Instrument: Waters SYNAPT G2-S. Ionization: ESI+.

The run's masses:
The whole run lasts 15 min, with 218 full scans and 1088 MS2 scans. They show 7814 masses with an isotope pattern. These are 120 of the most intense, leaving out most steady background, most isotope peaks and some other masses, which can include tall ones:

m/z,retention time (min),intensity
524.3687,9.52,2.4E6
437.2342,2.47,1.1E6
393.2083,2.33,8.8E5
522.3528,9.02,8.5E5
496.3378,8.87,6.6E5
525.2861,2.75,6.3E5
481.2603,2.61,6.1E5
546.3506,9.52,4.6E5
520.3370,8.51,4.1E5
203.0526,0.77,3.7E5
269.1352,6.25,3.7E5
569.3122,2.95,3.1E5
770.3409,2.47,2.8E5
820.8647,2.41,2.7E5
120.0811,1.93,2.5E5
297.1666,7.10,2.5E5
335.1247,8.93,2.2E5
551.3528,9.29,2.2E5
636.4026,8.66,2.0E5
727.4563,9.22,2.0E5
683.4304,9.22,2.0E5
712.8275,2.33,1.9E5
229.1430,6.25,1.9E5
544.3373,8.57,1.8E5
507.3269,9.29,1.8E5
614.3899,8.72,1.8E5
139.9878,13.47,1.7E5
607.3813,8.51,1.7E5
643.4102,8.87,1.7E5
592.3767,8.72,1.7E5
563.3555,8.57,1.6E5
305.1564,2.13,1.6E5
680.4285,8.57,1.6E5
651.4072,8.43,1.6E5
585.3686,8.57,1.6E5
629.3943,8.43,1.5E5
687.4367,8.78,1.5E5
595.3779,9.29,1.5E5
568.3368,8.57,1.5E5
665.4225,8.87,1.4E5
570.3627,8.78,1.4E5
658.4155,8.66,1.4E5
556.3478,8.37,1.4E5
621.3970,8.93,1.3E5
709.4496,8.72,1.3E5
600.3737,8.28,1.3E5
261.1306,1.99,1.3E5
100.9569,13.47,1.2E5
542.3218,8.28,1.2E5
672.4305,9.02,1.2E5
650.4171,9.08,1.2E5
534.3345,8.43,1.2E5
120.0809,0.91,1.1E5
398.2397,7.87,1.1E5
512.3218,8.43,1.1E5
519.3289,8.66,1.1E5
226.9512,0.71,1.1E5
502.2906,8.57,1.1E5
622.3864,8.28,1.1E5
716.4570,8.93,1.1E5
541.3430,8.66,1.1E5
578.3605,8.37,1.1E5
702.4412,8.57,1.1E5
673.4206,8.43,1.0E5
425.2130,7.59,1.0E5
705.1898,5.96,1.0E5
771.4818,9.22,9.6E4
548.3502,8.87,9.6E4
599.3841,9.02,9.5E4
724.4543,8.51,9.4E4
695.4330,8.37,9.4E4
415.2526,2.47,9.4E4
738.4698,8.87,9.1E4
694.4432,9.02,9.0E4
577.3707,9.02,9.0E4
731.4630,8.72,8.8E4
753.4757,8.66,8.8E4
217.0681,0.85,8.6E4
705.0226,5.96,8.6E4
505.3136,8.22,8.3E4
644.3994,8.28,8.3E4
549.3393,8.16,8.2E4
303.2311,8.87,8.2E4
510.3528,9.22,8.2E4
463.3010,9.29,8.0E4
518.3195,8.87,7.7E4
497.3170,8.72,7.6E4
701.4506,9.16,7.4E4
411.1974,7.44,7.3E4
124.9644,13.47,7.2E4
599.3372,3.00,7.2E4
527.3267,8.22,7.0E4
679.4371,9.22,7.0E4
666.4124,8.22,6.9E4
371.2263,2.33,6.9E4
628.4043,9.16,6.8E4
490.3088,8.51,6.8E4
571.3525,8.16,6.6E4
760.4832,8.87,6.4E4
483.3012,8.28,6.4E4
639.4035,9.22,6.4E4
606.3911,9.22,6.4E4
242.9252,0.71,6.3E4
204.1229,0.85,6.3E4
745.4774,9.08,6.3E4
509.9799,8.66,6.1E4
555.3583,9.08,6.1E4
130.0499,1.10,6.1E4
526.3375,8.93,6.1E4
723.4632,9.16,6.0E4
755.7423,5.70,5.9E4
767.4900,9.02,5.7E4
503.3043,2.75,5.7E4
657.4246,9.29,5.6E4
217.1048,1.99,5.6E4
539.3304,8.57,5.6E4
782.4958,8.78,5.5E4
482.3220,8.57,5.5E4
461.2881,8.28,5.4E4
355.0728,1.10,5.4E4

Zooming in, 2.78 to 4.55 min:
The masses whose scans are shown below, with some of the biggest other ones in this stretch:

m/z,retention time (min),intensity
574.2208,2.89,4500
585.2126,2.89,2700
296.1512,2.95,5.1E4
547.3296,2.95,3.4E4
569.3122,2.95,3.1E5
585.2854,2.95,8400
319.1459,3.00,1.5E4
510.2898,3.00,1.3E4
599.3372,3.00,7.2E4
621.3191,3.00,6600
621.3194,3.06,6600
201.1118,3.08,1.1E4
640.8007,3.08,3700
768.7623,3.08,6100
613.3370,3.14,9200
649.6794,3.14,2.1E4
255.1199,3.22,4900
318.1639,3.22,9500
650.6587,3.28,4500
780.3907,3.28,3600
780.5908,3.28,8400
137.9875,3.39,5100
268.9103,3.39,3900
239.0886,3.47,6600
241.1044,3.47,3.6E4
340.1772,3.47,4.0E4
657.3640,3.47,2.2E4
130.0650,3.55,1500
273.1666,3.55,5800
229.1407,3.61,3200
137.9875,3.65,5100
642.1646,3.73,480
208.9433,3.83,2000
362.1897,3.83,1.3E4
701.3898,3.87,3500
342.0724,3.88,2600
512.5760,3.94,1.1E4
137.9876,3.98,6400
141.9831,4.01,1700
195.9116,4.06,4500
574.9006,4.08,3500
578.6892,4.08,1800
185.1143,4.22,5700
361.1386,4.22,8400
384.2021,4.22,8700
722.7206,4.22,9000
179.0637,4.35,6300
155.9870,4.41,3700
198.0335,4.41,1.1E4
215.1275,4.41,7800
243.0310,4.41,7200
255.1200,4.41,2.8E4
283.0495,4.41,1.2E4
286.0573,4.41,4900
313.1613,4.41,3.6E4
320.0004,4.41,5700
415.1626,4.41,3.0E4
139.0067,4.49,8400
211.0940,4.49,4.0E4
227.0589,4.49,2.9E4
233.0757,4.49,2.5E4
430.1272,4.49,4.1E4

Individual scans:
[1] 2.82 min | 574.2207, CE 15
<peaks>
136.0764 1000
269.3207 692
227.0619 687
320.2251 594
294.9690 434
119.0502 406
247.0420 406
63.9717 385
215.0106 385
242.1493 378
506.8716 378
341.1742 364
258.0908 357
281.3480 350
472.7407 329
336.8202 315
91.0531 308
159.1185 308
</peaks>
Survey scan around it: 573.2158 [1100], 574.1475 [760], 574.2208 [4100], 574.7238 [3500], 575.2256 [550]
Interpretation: Likely multiply charged ion. Another ion of the same compound would help confirm this. The spectrum may be mixed.

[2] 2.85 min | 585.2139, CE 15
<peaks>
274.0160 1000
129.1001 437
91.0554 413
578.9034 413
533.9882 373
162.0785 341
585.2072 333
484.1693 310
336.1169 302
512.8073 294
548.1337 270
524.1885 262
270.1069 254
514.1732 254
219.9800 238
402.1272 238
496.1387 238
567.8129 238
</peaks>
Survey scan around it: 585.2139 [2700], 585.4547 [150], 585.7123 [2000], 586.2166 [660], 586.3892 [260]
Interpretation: Unassigned. The spectrum may be mixed.

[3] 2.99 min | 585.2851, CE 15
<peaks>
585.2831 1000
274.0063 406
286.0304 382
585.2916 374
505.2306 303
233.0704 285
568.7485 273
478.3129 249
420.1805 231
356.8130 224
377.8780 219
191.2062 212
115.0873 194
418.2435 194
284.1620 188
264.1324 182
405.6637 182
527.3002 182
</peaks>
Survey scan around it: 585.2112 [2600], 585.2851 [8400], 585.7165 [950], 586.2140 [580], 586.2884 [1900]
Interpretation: Unassigned.

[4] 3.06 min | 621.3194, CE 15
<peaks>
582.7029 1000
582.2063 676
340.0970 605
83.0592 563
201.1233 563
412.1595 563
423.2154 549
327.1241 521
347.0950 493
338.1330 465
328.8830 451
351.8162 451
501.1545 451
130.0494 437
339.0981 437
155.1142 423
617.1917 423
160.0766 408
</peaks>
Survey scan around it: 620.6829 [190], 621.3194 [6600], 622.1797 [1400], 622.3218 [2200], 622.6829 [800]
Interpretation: Ion C27H46N6NaO9+, likely [M+Na]+ of C27H46N6O9; structure open. This scan alone may not settle the call.
Peaks:
- 83.0592: C2H8N2Na+
- 130.0494: C5H8NO3+
- 160.0766: C10H10NO+
- 201.1233: C9H17N2O3+

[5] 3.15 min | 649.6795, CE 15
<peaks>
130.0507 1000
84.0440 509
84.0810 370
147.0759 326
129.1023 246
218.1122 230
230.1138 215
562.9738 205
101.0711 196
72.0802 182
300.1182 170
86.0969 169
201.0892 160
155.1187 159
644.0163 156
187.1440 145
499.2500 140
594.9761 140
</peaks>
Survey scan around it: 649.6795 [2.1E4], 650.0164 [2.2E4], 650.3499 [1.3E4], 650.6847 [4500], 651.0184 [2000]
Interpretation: Unassigned. The spectrum may be mixed.

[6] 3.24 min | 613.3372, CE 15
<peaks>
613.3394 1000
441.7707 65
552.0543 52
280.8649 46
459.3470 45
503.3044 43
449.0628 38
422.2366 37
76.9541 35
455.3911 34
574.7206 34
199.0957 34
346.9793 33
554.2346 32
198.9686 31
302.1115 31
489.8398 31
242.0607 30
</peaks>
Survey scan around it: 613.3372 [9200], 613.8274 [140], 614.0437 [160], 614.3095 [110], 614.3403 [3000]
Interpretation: Best ion formula, uncertain: C26H54NaO14+. Another ion of the same compound would help confirm this.

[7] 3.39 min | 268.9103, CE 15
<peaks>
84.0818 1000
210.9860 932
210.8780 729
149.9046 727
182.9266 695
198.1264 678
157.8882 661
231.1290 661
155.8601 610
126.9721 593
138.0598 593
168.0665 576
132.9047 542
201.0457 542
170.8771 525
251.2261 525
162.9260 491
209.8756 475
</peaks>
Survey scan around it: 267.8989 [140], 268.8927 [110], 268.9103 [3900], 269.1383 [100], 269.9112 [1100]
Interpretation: Not annotated.

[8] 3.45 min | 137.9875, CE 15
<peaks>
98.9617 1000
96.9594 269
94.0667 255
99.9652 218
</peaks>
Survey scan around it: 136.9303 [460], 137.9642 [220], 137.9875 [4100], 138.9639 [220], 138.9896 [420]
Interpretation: Likely inorganic or metal-containing ion. This scan alone may not settle the call.

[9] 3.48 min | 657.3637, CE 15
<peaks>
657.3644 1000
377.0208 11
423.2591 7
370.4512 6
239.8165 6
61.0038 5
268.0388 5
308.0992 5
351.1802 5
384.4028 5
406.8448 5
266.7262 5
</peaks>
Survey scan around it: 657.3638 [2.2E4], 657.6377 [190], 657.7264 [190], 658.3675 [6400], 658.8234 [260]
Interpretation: Best ion formula, uncertain: C28H58NaO15+. Another ion of the same compound would help confirm this.

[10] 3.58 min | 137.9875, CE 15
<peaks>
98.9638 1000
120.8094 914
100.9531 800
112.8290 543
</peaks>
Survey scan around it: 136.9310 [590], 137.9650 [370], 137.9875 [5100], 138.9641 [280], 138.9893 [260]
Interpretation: Likely inorganic or metal-containing ion. This scan alone may not settle the call.

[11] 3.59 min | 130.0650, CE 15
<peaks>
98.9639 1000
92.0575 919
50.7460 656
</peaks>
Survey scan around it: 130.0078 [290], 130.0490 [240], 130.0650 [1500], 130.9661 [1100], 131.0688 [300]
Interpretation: Best ion formula, uncertain: C9H8N+. This scan alone may not settle the call. Some main peaks are unassigned, so the spectrum may be mixed. The spectrum may be mixed.

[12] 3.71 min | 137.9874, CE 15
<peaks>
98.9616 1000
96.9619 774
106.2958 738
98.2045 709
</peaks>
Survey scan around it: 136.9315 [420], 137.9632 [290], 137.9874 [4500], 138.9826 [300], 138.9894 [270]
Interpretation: Likely inorganic or metal-containing ion. This scan alone may not settle the call.

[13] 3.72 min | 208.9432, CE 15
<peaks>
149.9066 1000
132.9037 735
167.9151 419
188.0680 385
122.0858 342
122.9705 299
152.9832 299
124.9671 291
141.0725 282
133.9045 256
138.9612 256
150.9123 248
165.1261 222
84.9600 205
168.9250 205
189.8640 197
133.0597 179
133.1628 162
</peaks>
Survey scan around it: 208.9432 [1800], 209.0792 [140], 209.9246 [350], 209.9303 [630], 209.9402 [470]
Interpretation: Likely inorganic or metal-containing ion. This scan alone may not settle the call.

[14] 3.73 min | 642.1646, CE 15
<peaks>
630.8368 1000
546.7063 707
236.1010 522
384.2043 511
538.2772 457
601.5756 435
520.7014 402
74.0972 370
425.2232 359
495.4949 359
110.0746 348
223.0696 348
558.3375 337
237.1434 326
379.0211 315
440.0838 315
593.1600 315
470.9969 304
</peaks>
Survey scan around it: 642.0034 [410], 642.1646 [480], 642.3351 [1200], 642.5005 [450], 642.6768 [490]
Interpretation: No confident match or formula. The spectrum may be mixed.

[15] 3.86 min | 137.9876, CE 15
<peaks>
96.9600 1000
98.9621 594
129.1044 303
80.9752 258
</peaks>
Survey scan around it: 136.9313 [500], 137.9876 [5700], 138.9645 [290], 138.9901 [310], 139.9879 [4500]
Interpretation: Likely inorganic or metal-containing ion. This scan alone may not settle the call.

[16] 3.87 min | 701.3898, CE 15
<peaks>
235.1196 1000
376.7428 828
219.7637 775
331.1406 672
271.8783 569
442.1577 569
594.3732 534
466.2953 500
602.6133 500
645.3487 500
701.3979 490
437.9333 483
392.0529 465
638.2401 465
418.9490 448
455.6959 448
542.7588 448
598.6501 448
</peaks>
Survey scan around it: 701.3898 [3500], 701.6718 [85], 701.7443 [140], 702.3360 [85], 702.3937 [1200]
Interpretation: Best ion formula, uncertain: C30H62NaO16+. Another ion of the same compound would help confirm this. Some main peaks are unassigned, so the spectrum may be mixed.

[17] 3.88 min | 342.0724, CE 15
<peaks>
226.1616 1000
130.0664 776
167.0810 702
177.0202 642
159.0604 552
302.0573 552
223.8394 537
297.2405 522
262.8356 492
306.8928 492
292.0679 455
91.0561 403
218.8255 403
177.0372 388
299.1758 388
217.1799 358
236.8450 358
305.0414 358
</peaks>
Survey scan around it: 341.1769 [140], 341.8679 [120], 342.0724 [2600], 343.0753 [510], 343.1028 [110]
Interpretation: Ion formula C17H16N3OS2+; adduct and structure open. This scan alone may not settle the call. Some main peaks are unassigned, so the spectrum may be mixed.

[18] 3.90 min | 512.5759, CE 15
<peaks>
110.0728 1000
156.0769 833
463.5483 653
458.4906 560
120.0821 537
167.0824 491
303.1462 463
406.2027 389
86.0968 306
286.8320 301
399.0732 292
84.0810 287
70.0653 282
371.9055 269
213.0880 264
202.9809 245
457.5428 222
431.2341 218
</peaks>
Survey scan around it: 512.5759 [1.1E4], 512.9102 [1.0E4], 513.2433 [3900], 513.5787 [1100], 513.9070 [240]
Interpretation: Likely multiply charged ion. Another ion of the same compound would help confirm this. The spectrum may be mixed.

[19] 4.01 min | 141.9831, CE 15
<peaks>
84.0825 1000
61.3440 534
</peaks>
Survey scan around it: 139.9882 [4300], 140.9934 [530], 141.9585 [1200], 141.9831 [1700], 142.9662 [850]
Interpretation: Likely inorganic or metal-containing ion. This scan alone may not settle the call. The spectrum may be mixed.

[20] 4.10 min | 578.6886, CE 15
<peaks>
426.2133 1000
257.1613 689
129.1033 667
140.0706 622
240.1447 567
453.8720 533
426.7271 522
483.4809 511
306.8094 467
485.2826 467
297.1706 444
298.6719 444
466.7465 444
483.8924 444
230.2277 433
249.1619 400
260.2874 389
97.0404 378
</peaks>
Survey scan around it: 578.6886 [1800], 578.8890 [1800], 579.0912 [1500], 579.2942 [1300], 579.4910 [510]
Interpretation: Not annotated. The spectrum may be mixed.

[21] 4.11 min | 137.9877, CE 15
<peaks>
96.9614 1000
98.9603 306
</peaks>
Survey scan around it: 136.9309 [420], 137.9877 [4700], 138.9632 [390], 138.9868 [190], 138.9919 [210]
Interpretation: Likely inorganic or metal-containing ion. This scan alone may not settle the call.

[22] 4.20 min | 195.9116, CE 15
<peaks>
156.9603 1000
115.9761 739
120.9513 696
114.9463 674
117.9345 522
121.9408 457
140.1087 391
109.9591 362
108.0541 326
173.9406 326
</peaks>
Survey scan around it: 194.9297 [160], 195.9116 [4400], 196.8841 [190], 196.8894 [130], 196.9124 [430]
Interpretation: Likely inorganic or metal-containing ion. This scan alone may not settle the call.

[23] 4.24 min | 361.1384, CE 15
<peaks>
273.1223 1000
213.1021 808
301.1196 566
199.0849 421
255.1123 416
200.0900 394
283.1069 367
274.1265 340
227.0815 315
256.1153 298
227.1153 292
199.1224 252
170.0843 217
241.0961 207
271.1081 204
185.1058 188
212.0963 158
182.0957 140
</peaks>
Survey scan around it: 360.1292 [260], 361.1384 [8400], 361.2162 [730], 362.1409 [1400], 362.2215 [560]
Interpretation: Best ion formula, uncertain: C18H21N2O6+.
Peaks:
- 170.0843: C11H10N2+•
- 182.0957: C13H12N+
- 199.0849: C9H13NO4+•
- 199.1224: C13H15N2+
- 212.0963: C13H12N2O+•
- 213.1021: C13H13N2O+
- 227.0815: C13H11N2O2+
- 227.1153: C11H17NO4+•
- 241.0961: C14H13N2O2+
- 255.1123: C15H15N2O2+
- 271.1081: C15H15N2O3+ loss of C3H6O3
- 273.1223: C15H17N2O3+ loss of C3H4O3
- 283.1069: C16H15N2O3+ loss of C2H6O3
- 301.1196: C16H17N2O4+ loss of C2H4O2

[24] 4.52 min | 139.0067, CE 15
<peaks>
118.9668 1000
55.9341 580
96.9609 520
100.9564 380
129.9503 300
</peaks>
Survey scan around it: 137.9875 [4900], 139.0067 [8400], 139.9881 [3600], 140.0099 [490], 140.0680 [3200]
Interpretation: Best ion formula, uncertain: C4H3N4S+. May be an in-source fragment. Some main peaks are unassigned, so the spectrum may be mixed.

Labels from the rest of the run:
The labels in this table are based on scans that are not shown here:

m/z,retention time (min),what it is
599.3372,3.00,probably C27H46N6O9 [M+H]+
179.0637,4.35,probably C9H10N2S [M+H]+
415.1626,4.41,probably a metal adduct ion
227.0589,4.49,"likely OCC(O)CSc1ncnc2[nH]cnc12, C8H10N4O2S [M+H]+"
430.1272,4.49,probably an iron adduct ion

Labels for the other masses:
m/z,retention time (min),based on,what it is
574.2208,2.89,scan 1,probably a multiply charged ion
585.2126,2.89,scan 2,unknown
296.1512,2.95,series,"likely an ethoxylated polymer, in a series 44.026 Da apart in neutral mass"
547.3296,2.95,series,"likely an ethoxylated polymer, in a series 44.026 Da apart in neutral mass"
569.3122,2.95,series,"likely an ethoxylated polymer, in a series 44.026 Da apart in neutral mass"
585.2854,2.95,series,"likely an ethoxylated polymer, in a series 44.026 Da apart in neutral mass"
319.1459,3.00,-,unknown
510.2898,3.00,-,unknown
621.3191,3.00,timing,probably [M+Na]+ of the molecule that gives 599.3372 (C27H46N6O9)
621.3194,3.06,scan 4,probably C27H46N6O9 [M+Na]+
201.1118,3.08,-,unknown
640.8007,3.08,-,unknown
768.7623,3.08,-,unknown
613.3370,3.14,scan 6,"tentatively C26H54NaO14+, in a PEG-type series, so probably a contaminant"
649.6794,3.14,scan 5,unknown
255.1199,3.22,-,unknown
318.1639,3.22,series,"likely an ethoxylated polymer, in a series 44.026 Da apart in neutral mass"
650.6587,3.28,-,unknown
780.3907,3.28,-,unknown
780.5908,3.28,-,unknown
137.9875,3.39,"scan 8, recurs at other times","probably an inorganic or metal-containing ion (perhaps background, or a peak's tail)"
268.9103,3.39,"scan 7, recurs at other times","unknown (perhaps background, or a peak's tail)"
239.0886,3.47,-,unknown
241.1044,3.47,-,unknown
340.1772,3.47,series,"likely an ethoxylated polymer, in a series 44.026 Da apart in neutral mass"
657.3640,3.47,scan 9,"tentatively C28H58NaO15+, in a PEG-type series, so probably a contaminant"
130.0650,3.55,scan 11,tentatively C9H8N+ (the spectrum may be mixed)
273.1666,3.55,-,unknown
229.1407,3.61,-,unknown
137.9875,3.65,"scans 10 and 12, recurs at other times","probably an inorganic or metal-containing ion (perhaps background, or a peak's tail)"
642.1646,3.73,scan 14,unknown
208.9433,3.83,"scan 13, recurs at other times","probably an inorganic or metal-containing ion (perhaps background, or a peak's tail)"
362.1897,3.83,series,"likely an ethoxylated polymer, in a series 44.026 Da apart in neutral mass"
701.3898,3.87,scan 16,tentatively C30H62NaO16+ (the spectrum may be mixed)
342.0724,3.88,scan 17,probably C17H16N3OS2+ (the spectrum may be mixed)
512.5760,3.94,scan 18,probably a multiply charged ion
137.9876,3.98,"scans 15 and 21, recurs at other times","probably an inorganic or metal-containing ion (perhaps background, or a peak's tail)"
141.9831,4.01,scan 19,probably an inorganic or metal-containing ion
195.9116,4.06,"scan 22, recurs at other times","probably an inorganic or metal-containing ion (perhaps background, or a peak's tail)"
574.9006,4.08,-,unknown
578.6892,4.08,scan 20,unknown
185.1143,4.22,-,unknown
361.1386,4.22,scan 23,tentatively C18H21N2O6+
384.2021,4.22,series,"likely an ethoxylated polymer, in a series 44.026 Da apart in neutral mass"
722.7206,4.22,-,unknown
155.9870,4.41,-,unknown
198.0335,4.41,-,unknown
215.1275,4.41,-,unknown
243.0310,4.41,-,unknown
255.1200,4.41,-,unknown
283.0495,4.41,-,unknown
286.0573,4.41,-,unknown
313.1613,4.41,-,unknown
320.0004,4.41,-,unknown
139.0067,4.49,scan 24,tentatively C4H3N4S+ (the spectrum may be mixed)
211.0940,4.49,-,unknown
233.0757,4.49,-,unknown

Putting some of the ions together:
- At 3.00 min, 2 masses probably come from one molecule, C27H46N6O9: 599.3372 [M+H]+ and 621.3191 [M+Na]+.